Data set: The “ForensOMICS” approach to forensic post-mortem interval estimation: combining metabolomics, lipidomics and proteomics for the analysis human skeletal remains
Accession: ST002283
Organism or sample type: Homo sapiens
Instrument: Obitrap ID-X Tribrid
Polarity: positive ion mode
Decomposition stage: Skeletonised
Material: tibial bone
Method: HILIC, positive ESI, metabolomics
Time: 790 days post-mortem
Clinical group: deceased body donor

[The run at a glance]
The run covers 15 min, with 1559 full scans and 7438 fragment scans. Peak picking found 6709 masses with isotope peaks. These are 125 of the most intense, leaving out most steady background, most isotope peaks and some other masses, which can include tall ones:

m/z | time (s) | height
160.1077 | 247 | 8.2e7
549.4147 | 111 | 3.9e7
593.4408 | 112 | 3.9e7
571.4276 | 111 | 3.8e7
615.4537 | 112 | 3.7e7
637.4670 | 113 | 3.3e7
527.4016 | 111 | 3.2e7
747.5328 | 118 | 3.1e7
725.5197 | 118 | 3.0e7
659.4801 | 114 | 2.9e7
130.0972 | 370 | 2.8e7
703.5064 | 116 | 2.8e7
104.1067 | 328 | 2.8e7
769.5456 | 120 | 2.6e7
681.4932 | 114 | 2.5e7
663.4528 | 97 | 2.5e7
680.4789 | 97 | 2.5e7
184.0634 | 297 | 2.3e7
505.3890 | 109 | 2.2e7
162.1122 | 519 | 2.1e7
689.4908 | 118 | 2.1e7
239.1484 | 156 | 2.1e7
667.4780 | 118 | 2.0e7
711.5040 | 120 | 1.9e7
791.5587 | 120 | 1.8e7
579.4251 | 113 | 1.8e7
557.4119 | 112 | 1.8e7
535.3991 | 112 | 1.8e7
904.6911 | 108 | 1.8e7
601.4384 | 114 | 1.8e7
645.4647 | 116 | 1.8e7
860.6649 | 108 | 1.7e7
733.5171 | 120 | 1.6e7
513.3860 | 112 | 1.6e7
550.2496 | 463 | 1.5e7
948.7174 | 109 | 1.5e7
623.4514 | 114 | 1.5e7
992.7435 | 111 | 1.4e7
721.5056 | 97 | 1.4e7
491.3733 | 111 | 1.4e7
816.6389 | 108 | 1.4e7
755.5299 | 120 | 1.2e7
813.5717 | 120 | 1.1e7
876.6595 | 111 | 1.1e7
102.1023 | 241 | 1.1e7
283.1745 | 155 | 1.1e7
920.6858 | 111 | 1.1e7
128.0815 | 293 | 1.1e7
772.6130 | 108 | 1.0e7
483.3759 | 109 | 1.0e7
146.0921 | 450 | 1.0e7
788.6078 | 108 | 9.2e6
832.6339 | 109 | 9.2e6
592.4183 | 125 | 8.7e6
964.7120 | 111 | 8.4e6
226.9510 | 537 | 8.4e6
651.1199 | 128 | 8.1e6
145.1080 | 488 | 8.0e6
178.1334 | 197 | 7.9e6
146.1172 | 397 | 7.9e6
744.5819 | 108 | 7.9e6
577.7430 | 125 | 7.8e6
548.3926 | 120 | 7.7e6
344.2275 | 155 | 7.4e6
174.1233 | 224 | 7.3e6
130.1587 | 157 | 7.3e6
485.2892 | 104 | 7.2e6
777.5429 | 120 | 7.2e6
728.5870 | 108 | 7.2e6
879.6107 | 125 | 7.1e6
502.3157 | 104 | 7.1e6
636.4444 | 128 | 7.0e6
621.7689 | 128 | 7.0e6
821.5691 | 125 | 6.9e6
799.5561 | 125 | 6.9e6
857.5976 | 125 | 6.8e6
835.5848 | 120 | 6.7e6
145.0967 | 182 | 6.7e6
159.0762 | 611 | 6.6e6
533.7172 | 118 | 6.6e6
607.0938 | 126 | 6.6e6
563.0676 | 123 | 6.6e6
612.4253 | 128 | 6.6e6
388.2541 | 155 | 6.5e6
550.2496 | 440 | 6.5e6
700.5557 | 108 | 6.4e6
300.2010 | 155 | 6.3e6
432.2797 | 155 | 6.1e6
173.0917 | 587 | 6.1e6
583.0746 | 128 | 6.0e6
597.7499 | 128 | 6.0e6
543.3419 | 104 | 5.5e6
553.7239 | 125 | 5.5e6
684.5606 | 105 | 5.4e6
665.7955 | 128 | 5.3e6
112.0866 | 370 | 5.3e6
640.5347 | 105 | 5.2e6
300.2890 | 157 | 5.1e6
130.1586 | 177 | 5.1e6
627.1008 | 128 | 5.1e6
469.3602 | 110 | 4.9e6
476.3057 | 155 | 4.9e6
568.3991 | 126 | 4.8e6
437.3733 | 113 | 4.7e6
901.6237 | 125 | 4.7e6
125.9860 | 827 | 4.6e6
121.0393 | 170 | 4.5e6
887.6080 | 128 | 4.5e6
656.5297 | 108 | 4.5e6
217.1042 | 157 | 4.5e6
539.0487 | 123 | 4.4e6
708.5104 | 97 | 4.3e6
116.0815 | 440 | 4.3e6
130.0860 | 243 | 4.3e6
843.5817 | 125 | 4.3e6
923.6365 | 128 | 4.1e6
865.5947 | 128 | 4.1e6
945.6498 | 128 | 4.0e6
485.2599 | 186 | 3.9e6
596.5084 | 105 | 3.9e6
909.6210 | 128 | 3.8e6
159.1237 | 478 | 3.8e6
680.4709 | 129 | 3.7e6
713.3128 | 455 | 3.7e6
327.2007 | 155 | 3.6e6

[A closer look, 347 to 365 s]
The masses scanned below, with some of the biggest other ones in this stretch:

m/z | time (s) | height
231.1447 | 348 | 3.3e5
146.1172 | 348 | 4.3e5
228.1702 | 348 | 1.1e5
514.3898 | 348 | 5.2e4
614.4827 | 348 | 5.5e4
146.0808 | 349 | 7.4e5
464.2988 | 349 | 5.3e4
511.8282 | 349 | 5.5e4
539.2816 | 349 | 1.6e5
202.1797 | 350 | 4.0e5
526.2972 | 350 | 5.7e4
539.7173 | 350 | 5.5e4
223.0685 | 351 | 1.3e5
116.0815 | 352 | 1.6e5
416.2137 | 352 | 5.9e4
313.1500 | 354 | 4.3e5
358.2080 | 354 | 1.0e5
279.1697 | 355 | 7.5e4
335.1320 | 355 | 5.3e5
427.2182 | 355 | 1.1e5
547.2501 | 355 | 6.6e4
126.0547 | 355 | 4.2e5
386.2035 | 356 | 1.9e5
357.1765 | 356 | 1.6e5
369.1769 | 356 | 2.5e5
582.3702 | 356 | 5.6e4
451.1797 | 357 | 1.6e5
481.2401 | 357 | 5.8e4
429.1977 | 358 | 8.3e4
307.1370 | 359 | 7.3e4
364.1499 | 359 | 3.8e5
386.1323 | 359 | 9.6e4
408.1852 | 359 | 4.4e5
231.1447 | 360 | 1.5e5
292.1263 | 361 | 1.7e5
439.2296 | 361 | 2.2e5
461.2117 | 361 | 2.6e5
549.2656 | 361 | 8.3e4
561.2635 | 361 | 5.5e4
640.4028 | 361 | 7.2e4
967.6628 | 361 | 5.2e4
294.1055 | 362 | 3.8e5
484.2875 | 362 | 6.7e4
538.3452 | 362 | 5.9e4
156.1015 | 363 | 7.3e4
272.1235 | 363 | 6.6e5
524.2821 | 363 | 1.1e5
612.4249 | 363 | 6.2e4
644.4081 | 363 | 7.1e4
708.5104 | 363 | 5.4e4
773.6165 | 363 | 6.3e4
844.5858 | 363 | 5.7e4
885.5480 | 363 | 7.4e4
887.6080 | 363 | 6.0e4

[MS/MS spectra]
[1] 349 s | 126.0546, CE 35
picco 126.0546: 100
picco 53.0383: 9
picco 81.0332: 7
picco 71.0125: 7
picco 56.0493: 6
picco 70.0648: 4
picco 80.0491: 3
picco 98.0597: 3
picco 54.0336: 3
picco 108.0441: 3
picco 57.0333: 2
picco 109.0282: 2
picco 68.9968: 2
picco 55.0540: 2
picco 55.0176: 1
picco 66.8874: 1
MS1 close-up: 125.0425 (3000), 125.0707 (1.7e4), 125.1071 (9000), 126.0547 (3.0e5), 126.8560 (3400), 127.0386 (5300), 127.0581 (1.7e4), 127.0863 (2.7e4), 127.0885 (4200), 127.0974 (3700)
Composition C6H8NO2+; not identified further. Possibly formed in the source. Estimated probability 1.00.
Annotated peaks: 126.0546 C6H8NO2+ (precursor); 109.0282 C6H5O2+ (loss of NH3); 108.0441 C6H6NO+ (loss of H2O); 98.0597 C5H8NO+ (loss of CO); 81.0332 C5H5O+ (loss of CH3NO); 80.0491 C5H6N+ (loss of CH2O2); 71.0125 C3H3O2+ (loss of C3H5N); 70.0648 C4H8N+ (loss of C2O2); 68.9968 C3HO2+ (loss of C3H7N); 57.0333 C3H5O+ (loss of C3H3NO); 56.0493 C3H6N+ (loss of C3H2O2); 55.0540 C4H7+ (loss of C2HNO2); 55.0176 C3H3O+ (loss of C3H5NO); 54.0336 C3H4N+ (loss of C3H4O2); 53.0383 C4H5+ (loss of C2H3NO2)

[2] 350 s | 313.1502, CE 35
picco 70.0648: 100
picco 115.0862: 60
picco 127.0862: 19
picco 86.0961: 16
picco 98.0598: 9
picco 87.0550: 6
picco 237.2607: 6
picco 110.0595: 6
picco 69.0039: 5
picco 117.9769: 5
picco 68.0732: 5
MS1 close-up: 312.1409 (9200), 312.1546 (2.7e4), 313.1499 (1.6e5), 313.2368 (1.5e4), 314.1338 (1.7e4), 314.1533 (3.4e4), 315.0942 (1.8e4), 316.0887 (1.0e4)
Likely formula C13H20N4O5 ([M+H]+, ion C13H21N4O5+). Estimated probability 0.90.
Annotated peaks: 127.0862 C6H11N2O+ (loss of C7H10N2O4); 117.9769 C2NO5+ (loss of C11H21N3); 115.0862 C5H11N2O+ (loss of C8H10N2O4); 110.0595 C6H8NO+; 98.0598 C5H8NO+; 87.0550 C3H7N2O+; 86.0961 C5H12N+; 70.0648 C4H8N+

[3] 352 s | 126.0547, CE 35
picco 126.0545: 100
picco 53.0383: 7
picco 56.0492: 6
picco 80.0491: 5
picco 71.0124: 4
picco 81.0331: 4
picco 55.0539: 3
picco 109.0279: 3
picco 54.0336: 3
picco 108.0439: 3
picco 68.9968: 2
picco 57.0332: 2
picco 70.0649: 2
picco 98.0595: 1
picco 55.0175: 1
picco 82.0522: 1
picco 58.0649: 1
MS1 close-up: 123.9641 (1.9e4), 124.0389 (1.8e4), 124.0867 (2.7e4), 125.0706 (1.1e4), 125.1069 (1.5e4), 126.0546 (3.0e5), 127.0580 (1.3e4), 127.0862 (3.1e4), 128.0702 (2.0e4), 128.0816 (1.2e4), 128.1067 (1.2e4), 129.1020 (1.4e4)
Composition C6H8NO2+; not identified further. Possibly formed in the source. Estimated probability 1.00.
Annotated peaks: 126.0545 C6H8NO2+ (precursor); 109.0279 C6H5O2+ (loss of NH3); 108.0439 C6H6NO+ (loss of H2O); 98.0595 C5H8NO+ (loss of CO); 81.0331 C5H5O+ (loss of CH3NO); 80.0491 C5H6N+ (loss of CH2O2); 71.0124 C3H3O2+ (loss of C3H5N); 70.0649 C4H8N+ (loss of C2O2); 68.9968 C3HO2+ (loss of C3H7N); 57.0332 C3H5O+ (loss of C3H3NO); 56.0492 C3H6N+ (loss of C3H2O2); 55.0539 C4H7+ (loss of C2HNO2); 55.0175 C3H3O+ (loss of C3H5NO); 54.0336 C3H4N+ (loss of C3H4O2); 53.0383 C4H5+ (loss of C2H3NO2)

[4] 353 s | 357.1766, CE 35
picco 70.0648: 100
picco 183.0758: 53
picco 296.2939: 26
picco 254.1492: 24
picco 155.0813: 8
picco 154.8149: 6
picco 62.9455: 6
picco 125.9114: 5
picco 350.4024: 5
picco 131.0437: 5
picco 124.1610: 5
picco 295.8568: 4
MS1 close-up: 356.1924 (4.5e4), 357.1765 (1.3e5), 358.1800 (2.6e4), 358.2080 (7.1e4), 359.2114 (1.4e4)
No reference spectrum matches. Ranked ion formulas (unconfirmed): C15H25N4O6+ 0.10.

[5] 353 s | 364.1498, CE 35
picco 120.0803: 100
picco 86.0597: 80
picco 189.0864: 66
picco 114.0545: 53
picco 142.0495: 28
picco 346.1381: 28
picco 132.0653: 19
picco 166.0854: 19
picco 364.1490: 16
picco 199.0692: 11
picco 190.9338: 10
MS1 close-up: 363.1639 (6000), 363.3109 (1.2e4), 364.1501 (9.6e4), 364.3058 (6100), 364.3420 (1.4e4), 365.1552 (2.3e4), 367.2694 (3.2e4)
Likely formula C17H21N3O6 ([M+H]+, ion C17H22N3O6+). Estimated probability 0.92.
Chance of each structure for C17H21N3O6 [M+H]+: O=CN1CC(O)CC1C(=O)NCC(=O)NC(Cc1ccccc1)C(=O)O (in silico), p=0.19; other, p=0.81
Annotated peaks: 364.1490 C17H22N3O6+ (precursor); 346.1381 C17H20N3O5+ (loss of H2O); 189.0864 C7H13N2O4+ (loss of C10H9NO2); 166.0854 C9H12NO2+ (loss of C8H10N2O4); 142.0495 C6H8NO3+; 132.0653 C5H10NO3+; 120.0803 C8H10N+; 114.0545 C5H8NO2+; 86.0597 C4H8NO+

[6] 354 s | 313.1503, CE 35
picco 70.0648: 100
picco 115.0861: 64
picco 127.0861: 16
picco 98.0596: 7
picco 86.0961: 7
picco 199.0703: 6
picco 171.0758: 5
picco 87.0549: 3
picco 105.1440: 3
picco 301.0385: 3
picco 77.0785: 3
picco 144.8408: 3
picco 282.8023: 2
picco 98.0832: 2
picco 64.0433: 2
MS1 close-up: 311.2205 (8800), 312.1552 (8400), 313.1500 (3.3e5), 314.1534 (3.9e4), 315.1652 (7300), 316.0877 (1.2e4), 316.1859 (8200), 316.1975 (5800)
Likely formula C13H20N4O5 ([M+H]+, ion C13H21N4O5+). Estimated probability 0.91.
Annotated peaks: 199.0703 C8H11N2O4+ (loss of C5H10N2O); 171.0758 C7H11N2O3+ (loss of C6H10N2O2); 127.0861 C6H11N2O+ (loss of C7H10N2O4); 115.0861 C5H11N2O+ (loss of C8H10N2O4); 98.0596 C5H8NO+; 86.0961 C5H12N+; 70.0648 C4H8N+

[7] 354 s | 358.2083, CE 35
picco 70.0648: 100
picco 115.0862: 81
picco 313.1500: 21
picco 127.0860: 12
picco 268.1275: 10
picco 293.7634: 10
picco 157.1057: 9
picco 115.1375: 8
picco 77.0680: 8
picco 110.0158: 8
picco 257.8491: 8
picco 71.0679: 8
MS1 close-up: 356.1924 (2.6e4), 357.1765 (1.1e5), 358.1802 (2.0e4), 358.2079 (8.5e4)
Best ion formula, uncertain: C15H28N5O5+. A better scan would help confirm this. Estimated probability 0.83.
Annotated peaks: 313.1500 C13H21N4O5+ (loss of C2H7N); 268.1275 C12H18N3O4+ (loss of C3H10N2O); 127.0860 C6H11N2O+; 115.0862 C5H11N2O+; 70.0648 C4H8N+

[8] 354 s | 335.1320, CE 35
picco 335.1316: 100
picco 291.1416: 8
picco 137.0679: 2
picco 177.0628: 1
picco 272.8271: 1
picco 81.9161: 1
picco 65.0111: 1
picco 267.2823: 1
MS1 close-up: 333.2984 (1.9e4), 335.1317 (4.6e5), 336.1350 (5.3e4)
Comes out with scan 2, and the two masses fit one molecule, C13H20N4O5, as [M+H]+ there and [M+Na]+ here. That would make the ion C13H20N4NaO5+.
Annotated peaks: 335.1316 C13H20N4NaO5+ (precursor); 291.1416 C12H20N4NaO3+ (loss of CO2); 177.0628 C7H10N2NaO2+ (loss of C6H10N2O3); 137.0679 C5H10N2NaO+ (loss of C8H10N2O4)

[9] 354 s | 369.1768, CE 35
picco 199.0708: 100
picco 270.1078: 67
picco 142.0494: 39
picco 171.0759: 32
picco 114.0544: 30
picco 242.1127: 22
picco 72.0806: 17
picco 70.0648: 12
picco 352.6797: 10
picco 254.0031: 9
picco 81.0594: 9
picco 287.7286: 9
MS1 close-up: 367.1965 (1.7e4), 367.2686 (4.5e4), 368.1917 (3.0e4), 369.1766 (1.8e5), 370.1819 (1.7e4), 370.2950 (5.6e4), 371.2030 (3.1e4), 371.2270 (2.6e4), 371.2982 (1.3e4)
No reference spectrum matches. No confident formula.

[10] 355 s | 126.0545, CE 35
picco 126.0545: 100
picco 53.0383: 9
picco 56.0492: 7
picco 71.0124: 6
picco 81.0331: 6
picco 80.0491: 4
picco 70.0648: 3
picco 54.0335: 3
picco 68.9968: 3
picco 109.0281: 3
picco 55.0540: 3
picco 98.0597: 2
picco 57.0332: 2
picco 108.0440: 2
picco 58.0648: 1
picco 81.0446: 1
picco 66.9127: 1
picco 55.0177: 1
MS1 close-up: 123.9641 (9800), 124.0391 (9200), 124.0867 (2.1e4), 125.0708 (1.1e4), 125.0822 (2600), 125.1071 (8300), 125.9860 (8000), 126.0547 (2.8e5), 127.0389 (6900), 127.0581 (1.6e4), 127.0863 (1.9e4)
Composition C6H8NO2+; not identified further. Possibly formed in the source. Estimated probability 1.00.
Annotated peaks: 126.0545 C6H8NO2+ (precursor); 109.0281 C6H5O2+ (loss of NH3); 108.0440 C6H6NO+ (loss of H2O); 98.0597 C5H8NO+ (loss of CO); 81.0331 C5H5O+ (loss of CH3NO); 80.0491 C5H6N+ (loss of CH2O2); 71.0124 C3H3O2+ (loss of C3H5N); 70.0648 C4H8N+ (loss of C2O2); 68.9968 C3HO2+ (loss of C3H7N); 57.0332 C3H5O+ (loss of C3H3NO); 56.0492 C3H6N+ (loss of C3H2O2); 55.0540 C4H7+ (loss of C2HNO2); 55.0177 C3H3O+ (loss of C3H5NO); 54.0335 C3H4N+ (loss of C3H4O2); 53.0383 C4H5+ (loss of C2H3NO2)

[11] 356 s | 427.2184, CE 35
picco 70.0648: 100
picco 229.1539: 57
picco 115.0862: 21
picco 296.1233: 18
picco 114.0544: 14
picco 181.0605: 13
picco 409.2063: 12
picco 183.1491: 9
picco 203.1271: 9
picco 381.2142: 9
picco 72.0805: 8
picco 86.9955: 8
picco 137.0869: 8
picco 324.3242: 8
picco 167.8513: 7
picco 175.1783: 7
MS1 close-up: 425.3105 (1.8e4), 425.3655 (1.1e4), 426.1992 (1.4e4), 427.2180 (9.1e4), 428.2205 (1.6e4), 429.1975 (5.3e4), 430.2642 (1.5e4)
Best ion formula, uncertain: C19H31N4O7+. Estimated probability 0.65.
Annotated peaks: 409.2063 C19H29N4O6+ (loss of H2O); 296.1233 C13H18N3O5+ (loss of C6H13NO2); 229.1539 C11H21N2O3+ (loss of C8H10N2O4); 203.1271 C10H19O4+; 183.1491 C10H19N2O+; 181.0605 C8H9N2O3+; 115.0862 C5H11N2O+; 114.0544 C5H8NO2+; 72.0805 C4H10N+; 70.0648 C4H8N+

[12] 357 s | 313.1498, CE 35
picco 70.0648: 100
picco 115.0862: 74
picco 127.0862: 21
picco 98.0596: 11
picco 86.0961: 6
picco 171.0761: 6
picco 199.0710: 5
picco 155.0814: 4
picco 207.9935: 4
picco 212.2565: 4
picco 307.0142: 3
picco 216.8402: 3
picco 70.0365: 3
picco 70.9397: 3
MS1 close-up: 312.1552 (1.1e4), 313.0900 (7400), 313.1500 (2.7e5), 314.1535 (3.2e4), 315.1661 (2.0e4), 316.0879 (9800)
Likely formula C13H20N4O5 ([M+H]+, ion C13H21N4O5+). Estimated probability 0.91.
Annotated peaks: 199.0710 C8H11N2O4+ (loss of C5H10N2O); 171.0761 C7H11N2O3+ (loss of C6H10N2O2); 127.0862 C6H11N2O+ (loss of C7H10N2O4); 115.0862 C5H11N2O+ (loss of C8H10N2O4); 98.0596 C5H8NO+; 86.0961 C5H12N+; 70.0648 C4H8N+

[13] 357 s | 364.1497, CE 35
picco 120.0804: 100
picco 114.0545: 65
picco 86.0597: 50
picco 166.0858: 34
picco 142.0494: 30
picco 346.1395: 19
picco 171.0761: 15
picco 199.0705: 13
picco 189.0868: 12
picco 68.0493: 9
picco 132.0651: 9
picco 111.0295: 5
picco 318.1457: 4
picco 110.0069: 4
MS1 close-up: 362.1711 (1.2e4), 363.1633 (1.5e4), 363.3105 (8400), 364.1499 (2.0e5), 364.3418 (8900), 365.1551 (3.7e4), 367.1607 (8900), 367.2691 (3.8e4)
Likely formula C17H21N3O6 ([M+H]+, ion C17H22N3O6+). Estimated probability 0.95.
Chance of each structure for C17H21N3O6 [M+H]+: O=CN1CC(O)CC1C(=O)NCC(=O)NC(Cc1ccccc1)C(=O)O (in silico), p=0.19; other, p=0.81
Annotated peaks: 346.1395 C17H20N3O5+ (loss of H2O); 199.0705 C8H11N2O4+ (loss of C9H11NO2); 189.0868 C7H13N2O4+ (loss of C10H9NO2); 171.0761 C7H11N2O3+ (loss of C10H11NO3); 166.0858 C9H12NO2+ (loss of C8H10N2O4); 142.0494 C6H8NO3+; 132.0651 C5H10NO3+; 120.0804 C8H10N+; 114.0545 C5H8NO2+; 86.0597 C4H8NO+; 68.0493 C4H6N+

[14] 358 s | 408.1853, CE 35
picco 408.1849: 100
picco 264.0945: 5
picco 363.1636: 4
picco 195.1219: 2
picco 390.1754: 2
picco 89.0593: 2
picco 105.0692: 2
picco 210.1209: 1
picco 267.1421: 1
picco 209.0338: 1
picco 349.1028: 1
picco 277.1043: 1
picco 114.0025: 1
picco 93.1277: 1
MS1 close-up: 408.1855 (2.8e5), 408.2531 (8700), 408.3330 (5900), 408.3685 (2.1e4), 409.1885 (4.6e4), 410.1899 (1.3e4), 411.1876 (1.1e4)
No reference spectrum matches. No confident formula. Mass differences fit CH3NO to 363.1636.

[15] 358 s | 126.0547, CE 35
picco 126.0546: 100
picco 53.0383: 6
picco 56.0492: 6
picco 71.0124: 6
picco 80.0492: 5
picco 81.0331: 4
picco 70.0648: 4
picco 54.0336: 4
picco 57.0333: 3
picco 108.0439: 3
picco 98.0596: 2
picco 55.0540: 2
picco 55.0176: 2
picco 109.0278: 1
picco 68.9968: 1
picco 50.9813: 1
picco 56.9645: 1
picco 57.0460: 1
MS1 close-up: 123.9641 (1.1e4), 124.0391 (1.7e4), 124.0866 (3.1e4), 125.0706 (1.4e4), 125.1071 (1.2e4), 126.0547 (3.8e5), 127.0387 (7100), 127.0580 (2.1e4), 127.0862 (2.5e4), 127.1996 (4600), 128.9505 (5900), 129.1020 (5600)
Composition C6H8NO2+; not identified further. Estimated probability 1.00.
Annotated peaks: 126.0546 C6H8NO2+ (precursor); 109.0278 C6H5O2+ (loss of NH3); 108.0439 C6H6NO+ (loss of H2O); 98.0596 C5H8NO+ (loss of CO); 81.0331 C5H5O+ (loss of CH3NO); 80.0492 C5H6N+ (loss of CH2O2); 71.0124 C3H3O2+ (loss of C3H5N); 70.0648 C4H8N+ (loss of C2O2); 68.9968 C3HO2+ (loss of C3H7N); 57.0333 C3H5O+ (loss of C3H3NO); 56.0492 C3H6N+ (loss of C3H2O2); 55.0540 C4H7+ (loss of C2HNO2); 55.0176 C3H3O+ (loss of C3H5NO); 54.0336 C3H4N+ (loss of C3H4O2); 53.0383 C4H5+ (loss of C2H3NO2)

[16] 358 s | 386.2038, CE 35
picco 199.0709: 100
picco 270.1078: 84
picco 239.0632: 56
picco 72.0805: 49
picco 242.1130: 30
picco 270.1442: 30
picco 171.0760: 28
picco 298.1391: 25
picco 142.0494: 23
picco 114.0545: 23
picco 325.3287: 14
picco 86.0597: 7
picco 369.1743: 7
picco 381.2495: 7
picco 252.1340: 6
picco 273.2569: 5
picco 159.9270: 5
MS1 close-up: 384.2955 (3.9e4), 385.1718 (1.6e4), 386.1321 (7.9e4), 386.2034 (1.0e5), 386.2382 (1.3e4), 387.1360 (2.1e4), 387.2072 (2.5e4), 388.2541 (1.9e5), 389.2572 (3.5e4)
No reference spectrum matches. No confident formula.

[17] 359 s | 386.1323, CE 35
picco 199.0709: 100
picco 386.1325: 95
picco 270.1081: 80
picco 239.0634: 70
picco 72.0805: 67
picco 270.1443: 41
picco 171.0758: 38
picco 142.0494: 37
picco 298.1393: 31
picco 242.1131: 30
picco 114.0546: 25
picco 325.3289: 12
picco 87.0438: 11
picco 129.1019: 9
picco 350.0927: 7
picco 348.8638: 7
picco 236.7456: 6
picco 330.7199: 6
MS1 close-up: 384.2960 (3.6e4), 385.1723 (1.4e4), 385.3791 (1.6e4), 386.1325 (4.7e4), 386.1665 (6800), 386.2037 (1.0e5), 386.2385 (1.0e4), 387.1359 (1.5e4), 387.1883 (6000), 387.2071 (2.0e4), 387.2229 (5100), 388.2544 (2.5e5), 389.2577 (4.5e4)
Comes out with scan 5, and the two masses fit one molecule, C17H21N3O6, as [M+H]+ there and [M+Na]+ here. So this ion is probably C17H21N3NaO6+.
Annotated peaks: 386.1325 C17H21N3NaO6+ (precursor); 242.1131 C10H16N3O4+ (loss of C7H5NaO2); 239.0634 C8H12N2NaO5+ (loss of C9H9NO); 199.0709 C8H11N2O4+ (loss of C9H10NNaO2); 171.0758 C7H11N2O3+; 142.0494 C6H8NO3+; 129.1019 C6H13N2O+; 114.0546 C5H8NO2+; 87.0438 C4H7O2+; 72.0805 C4H10N+

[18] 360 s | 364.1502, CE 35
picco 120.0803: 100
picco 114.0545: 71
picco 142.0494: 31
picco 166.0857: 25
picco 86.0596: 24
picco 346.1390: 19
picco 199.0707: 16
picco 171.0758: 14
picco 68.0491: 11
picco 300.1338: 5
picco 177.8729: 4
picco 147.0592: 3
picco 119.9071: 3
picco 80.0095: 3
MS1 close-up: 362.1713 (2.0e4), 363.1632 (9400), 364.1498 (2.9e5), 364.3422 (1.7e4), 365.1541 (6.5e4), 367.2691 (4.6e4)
Likely formula C17H21N3O6 ([M+H]+, ion C17H22N3O6+). Estimated probability 0.96.
Chance of each structure for C17H21N3O6 [M+H]+: O=CN1CC(O)CC1C(=O)NCC(=O)NC(Cc1ccccc1)C(=O)O (in silico), p=0.19; other, p=0.81
Annotated peaks: 346.1390 C17H20N3O5+ (loss of H2O); 300.1338 C16H18N3O3+ (loss of CH2O2 + H2O); 199.0707 C8H11N2O4+ (loss of C9H11NO2); 171.0758 C7H11N2O3+ (loss of C10H11NO3); 166.0857 C9H12NO2+ (loss of C8H10N2O4); 142.0494 C6H8NO3+; 120.0803 C8H10N+; 114.0545 C5H8NO2+; 86.0596 C4H8NO+; 68.0491 C4H6N+

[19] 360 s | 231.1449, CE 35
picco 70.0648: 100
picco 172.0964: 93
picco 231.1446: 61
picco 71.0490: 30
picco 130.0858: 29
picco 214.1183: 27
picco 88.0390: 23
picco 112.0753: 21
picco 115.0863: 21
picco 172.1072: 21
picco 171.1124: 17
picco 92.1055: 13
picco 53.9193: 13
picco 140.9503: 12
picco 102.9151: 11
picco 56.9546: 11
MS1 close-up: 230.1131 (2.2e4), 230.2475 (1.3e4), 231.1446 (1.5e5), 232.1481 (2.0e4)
Likely formula C9H18N4O3 ([M+H]+, ion C9H19N4O3+). Estimated probability 0.97. Class: Carboxylic acids and derivatives.
Chance of each structure for C9H18N4O3 [M+H]+: COC(=O)C(CCCN=C(N)N)NC(C)=O, p=0.13; other, p=0.87
Annotated peaks: 231.1446 C9H19N4O3+ (precursor); 214.1183 C9H16N3O3+ (loss of NH3); 172.1072 C7H14N3O2+ (loss of C2H5NO); 172.0964 C8H14NO3+ (loss of CH5N3); 171.1124 C8H15N2O2+ (loss of CH4N2O); 130.0858 C6H12NO2+ (loss of C3H7N3O); 115.0863 C5H11N2O+ (loss of C4H8N2O2); 112.0753 C6H10NO+ (loss of C3H9N3O2); 88.0390 C3H6NO2+ (loss of C6H13N3O); 71.0490 C4H7O+ (loss of C5H12N4O2); 70.0648 C4H8N+ (loss of C5H11N3O3)

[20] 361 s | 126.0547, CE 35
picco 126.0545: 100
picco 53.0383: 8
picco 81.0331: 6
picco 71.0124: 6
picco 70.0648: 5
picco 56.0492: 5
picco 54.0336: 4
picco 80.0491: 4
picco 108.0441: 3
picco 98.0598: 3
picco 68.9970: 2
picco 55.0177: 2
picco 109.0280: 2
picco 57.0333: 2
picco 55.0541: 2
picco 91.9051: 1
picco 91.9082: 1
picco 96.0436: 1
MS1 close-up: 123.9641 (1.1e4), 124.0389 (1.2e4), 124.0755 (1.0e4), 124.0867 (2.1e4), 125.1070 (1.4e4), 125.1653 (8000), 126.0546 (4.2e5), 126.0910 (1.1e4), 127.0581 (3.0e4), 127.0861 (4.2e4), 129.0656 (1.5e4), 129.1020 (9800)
Composition C6H8NO2+; not identified further. Estimated probability 1.00.
Annotated peaks: 126.0545 C6H8NO2+ (precursor); 109.0280 C6H5O2+ (loss of NH3); 108.0441 C6H6NO+ (loss of H2O); 98.0598 C5H8NO+ (loss of CO); 96.0436 C5H6NO+ (loss of CH2O); 81.0331 C5H5O+ (loss of CH3NO); 80.0491 C5H6N+ (loss of CH2O2); 71.0124 C3H3O2+ (loss of C3H5N); 70.0648 C4H8N+ (loss of C2O2); 68.9970 C3HO2+ (loss of C3H7N); 57.0333 C3H5O+ (loss of C3H3NO); 56.0492 C3H6N+ (loss of C3H2O2); 55.0541 C4H7+ (loss of C2HNO2); 55.0177 C3H3O+ (loss of C3H5NO); 54.0336 C3H4N+ (loss of C3H4O2); 53.0383 C4H5+ (loss of C2H3NO2)

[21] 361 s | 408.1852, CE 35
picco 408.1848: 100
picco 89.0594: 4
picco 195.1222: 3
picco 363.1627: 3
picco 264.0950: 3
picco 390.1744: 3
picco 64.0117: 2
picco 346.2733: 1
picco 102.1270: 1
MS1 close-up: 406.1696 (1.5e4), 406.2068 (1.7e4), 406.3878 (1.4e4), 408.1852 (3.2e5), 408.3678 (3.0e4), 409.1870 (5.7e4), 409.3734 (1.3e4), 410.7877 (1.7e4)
Level 4: C17H30NO10+.
Annotated peaks: 408.1848 C17H30NO10+ (precursor); 390.1744 C17H28NO9+ (loss of H2O); 363.1627 C16H27O9+ (loss of CH3NO); 195.1222 C8H19O5+; 102.1270 C6H16N+; 89.0594 C4H9O2+

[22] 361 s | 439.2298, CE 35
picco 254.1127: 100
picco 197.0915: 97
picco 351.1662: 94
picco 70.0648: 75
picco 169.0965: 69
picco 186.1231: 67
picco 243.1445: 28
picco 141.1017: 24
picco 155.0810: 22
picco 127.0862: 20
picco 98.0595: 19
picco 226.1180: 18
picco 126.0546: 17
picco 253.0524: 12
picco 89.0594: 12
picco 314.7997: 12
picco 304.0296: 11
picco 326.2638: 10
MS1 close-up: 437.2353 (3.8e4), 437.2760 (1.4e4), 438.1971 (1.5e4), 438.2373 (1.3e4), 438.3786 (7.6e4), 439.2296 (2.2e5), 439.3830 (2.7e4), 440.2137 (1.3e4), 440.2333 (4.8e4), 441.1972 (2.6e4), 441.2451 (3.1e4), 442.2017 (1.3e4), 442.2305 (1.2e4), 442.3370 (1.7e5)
Likely formula C19H30N6O6 ([M+H]+, ion C19H31N6O6+). Estimated probability 0.90.
Chance of each structure for C19H30N6O6 [M+H]+: CC(NC(=O)C1CCCN1C(=O)CNC(=O)C(C)NC(=O)C1CCCN1C=O)C(N)=O (in silico), p=0.22; other, p=0.78
Annotated peaks: 254.1127 C11H16N3O4+ (loss of C8H15N3O2); 243.1445 C10H19N4O3+ (loss of C9H12N2O3); 226.1180 C10H16N3O3+; 197.0915 C9H13N2O3+; 186.1231 C8H16N3O2+; 169.0965 C8H13N2O2+; 155.0810 C7H11N2O2+; 141.1017 C7H13N2O+; 127.0862 C6H11N2O+; 126.0546 C6H8NO2+; 98.0595 C5H8NO+; 89.0594 C4H9O2+; 70.0648 C4H8N+

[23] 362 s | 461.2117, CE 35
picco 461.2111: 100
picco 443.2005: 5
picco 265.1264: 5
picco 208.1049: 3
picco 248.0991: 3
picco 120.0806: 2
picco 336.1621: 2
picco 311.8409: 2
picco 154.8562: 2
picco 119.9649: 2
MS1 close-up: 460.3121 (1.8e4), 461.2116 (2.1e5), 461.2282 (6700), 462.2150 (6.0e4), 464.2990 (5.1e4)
Comes out with scan 22, and together they fit one molecule, C19H30N6O6, as [M+H]+ there and [M+Na]+ here. That would make the ion C19H30N6NaO6+.
Annotated peaks: 461.2111 C19H30N6NaO6+ (precursor); 443.2005 C19H28N6NaO5+ (loss of H2O); 336.1621 C13H23N5NaO4+ (loss of C6H7NO2); 265.1264 C10H18N4NaO3+ (loss of C9H12N2O3); 248.0991 C10H15N3NaO3+; 208.1049 C8H15N3NaO2+; 120.0806 C8H10N+

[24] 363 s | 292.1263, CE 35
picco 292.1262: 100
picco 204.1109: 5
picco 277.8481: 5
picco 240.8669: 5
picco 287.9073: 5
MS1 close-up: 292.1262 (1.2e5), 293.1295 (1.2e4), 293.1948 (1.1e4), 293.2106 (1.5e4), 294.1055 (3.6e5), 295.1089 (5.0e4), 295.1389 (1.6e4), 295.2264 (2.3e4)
Best ion formula, uncertain: C12H19N3NaO4+.

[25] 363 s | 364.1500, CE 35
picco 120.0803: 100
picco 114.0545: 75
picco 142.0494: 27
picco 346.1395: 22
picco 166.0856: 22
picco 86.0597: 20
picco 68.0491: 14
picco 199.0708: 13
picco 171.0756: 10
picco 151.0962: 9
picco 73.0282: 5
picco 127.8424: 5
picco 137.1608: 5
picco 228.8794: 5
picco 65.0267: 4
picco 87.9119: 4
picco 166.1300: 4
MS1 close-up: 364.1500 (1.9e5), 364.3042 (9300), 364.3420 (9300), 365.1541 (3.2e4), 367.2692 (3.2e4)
Likely formula C17H21N3O6 ([M+H]+, ion C17H22N3O6+). Estimated probability 0.95.
Chance of each structure for C17H21N3O6 [M+H]+: O=CN1CC(O)CC1C(=O)NCC(=O)NC(Cc1ccccc1)C(=O)O (in silico), p=0.19; other, p=0.81
Annotated peaks: 346.1395 C17H20N3O5+ (loss of H2O); 199.0708 C8H11N2O4+ (loss of C9H11NO2); 171.0756 C7H11N2O3+ (loss of C10H11NO3); 166.0856 C9H12NO2+ (loss of C8H10N2O4); 151.0962 C6H15O4+; 142.0494 C6H8NO3+; 120.0803 C8H10N+; 114.0545 C5H8NO2+; 86.0597 C4H8NO+; 73.0282 C3H5O2+; 68.0491 C4H6N+

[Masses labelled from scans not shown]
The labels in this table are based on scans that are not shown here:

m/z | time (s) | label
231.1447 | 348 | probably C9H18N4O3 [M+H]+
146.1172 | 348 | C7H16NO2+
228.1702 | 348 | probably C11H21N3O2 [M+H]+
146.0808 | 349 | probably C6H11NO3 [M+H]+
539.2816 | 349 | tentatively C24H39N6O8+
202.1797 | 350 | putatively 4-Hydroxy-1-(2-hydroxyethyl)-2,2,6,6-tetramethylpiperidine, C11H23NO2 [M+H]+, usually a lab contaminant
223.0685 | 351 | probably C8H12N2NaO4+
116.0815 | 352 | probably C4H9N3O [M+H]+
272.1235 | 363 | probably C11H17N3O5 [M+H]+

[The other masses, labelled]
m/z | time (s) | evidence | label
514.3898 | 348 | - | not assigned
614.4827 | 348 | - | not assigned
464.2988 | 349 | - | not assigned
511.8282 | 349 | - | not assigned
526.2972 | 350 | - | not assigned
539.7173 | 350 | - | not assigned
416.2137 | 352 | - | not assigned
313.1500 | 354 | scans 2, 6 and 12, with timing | probably [M+H]+ of the molecule that gives 335.1320 (C13H20N4O5)
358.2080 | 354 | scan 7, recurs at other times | tentatively C15H28N5O5+ (perhaps background, or a peak's tail)
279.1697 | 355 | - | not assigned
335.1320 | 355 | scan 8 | probably C13H20N4O5 [M+Na]+
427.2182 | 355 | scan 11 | tentatively C19H31N4O7+
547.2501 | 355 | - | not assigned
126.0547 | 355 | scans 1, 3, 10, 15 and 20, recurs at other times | C6H8NO2+ (perhaps background, or a peak's tail)
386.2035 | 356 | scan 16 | not assigned
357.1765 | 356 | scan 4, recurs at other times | not assigned (perhaps background, or a peak's tail)
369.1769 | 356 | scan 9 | not assigned
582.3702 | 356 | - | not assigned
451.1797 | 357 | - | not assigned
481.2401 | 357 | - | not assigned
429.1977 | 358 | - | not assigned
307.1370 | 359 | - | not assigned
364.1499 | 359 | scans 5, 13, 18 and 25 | probably C17H21N3O6 [M+H]+
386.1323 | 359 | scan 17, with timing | probably [M+Na]+ of the molecule that gives 364.1499 (C17H21N3O6)
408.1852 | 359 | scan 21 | C17H30NO10+
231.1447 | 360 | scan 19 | probably C9H18N4O3 [M+H]+
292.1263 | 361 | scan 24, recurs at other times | tentatively C12H19N3NaO4+ (perhaps background, or a peak's tail)
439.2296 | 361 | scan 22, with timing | probably [M+H]+ of the molecule that gives 461.2117 (C19H30N6O6)
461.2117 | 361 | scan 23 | probably C19H30N6O6 [M+Na]+
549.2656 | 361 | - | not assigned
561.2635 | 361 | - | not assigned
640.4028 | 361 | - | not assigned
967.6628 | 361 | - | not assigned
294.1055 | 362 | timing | probably [M+Na]+ of the molecule that gives 272.1235 (C11H17N3O5)
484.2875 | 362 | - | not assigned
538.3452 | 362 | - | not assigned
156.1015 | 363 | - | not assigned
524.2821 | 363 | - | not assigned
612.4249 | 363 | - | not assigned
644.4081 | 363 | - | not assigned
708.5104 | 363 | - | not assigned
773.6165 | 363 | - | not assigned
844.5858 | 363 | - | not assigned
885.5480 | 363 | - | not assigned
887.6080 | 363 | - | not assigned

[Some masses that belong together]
- At 355 s, 2 masses probably come from one molecule, C13H20N4O5: 335.1320 [M+Na]+ and 313.1500 [M+H]+.
- At 359 s, 2 masses probably come from one molecule, C17H21N3O6: 364.1499 [M+H]+ and 386.1323 [M+Na]+.
- At 361 s, 2 masses probably come from one molecule, C19H30N6O6: 461.2117 [M+Na]+ and 439.2296 [M+H]+.
- At 363 s, 2 masses probably come from one molecule, C11H17N3O5: 272.1235 [M+H]+ and 294.1055 [M+Na]+.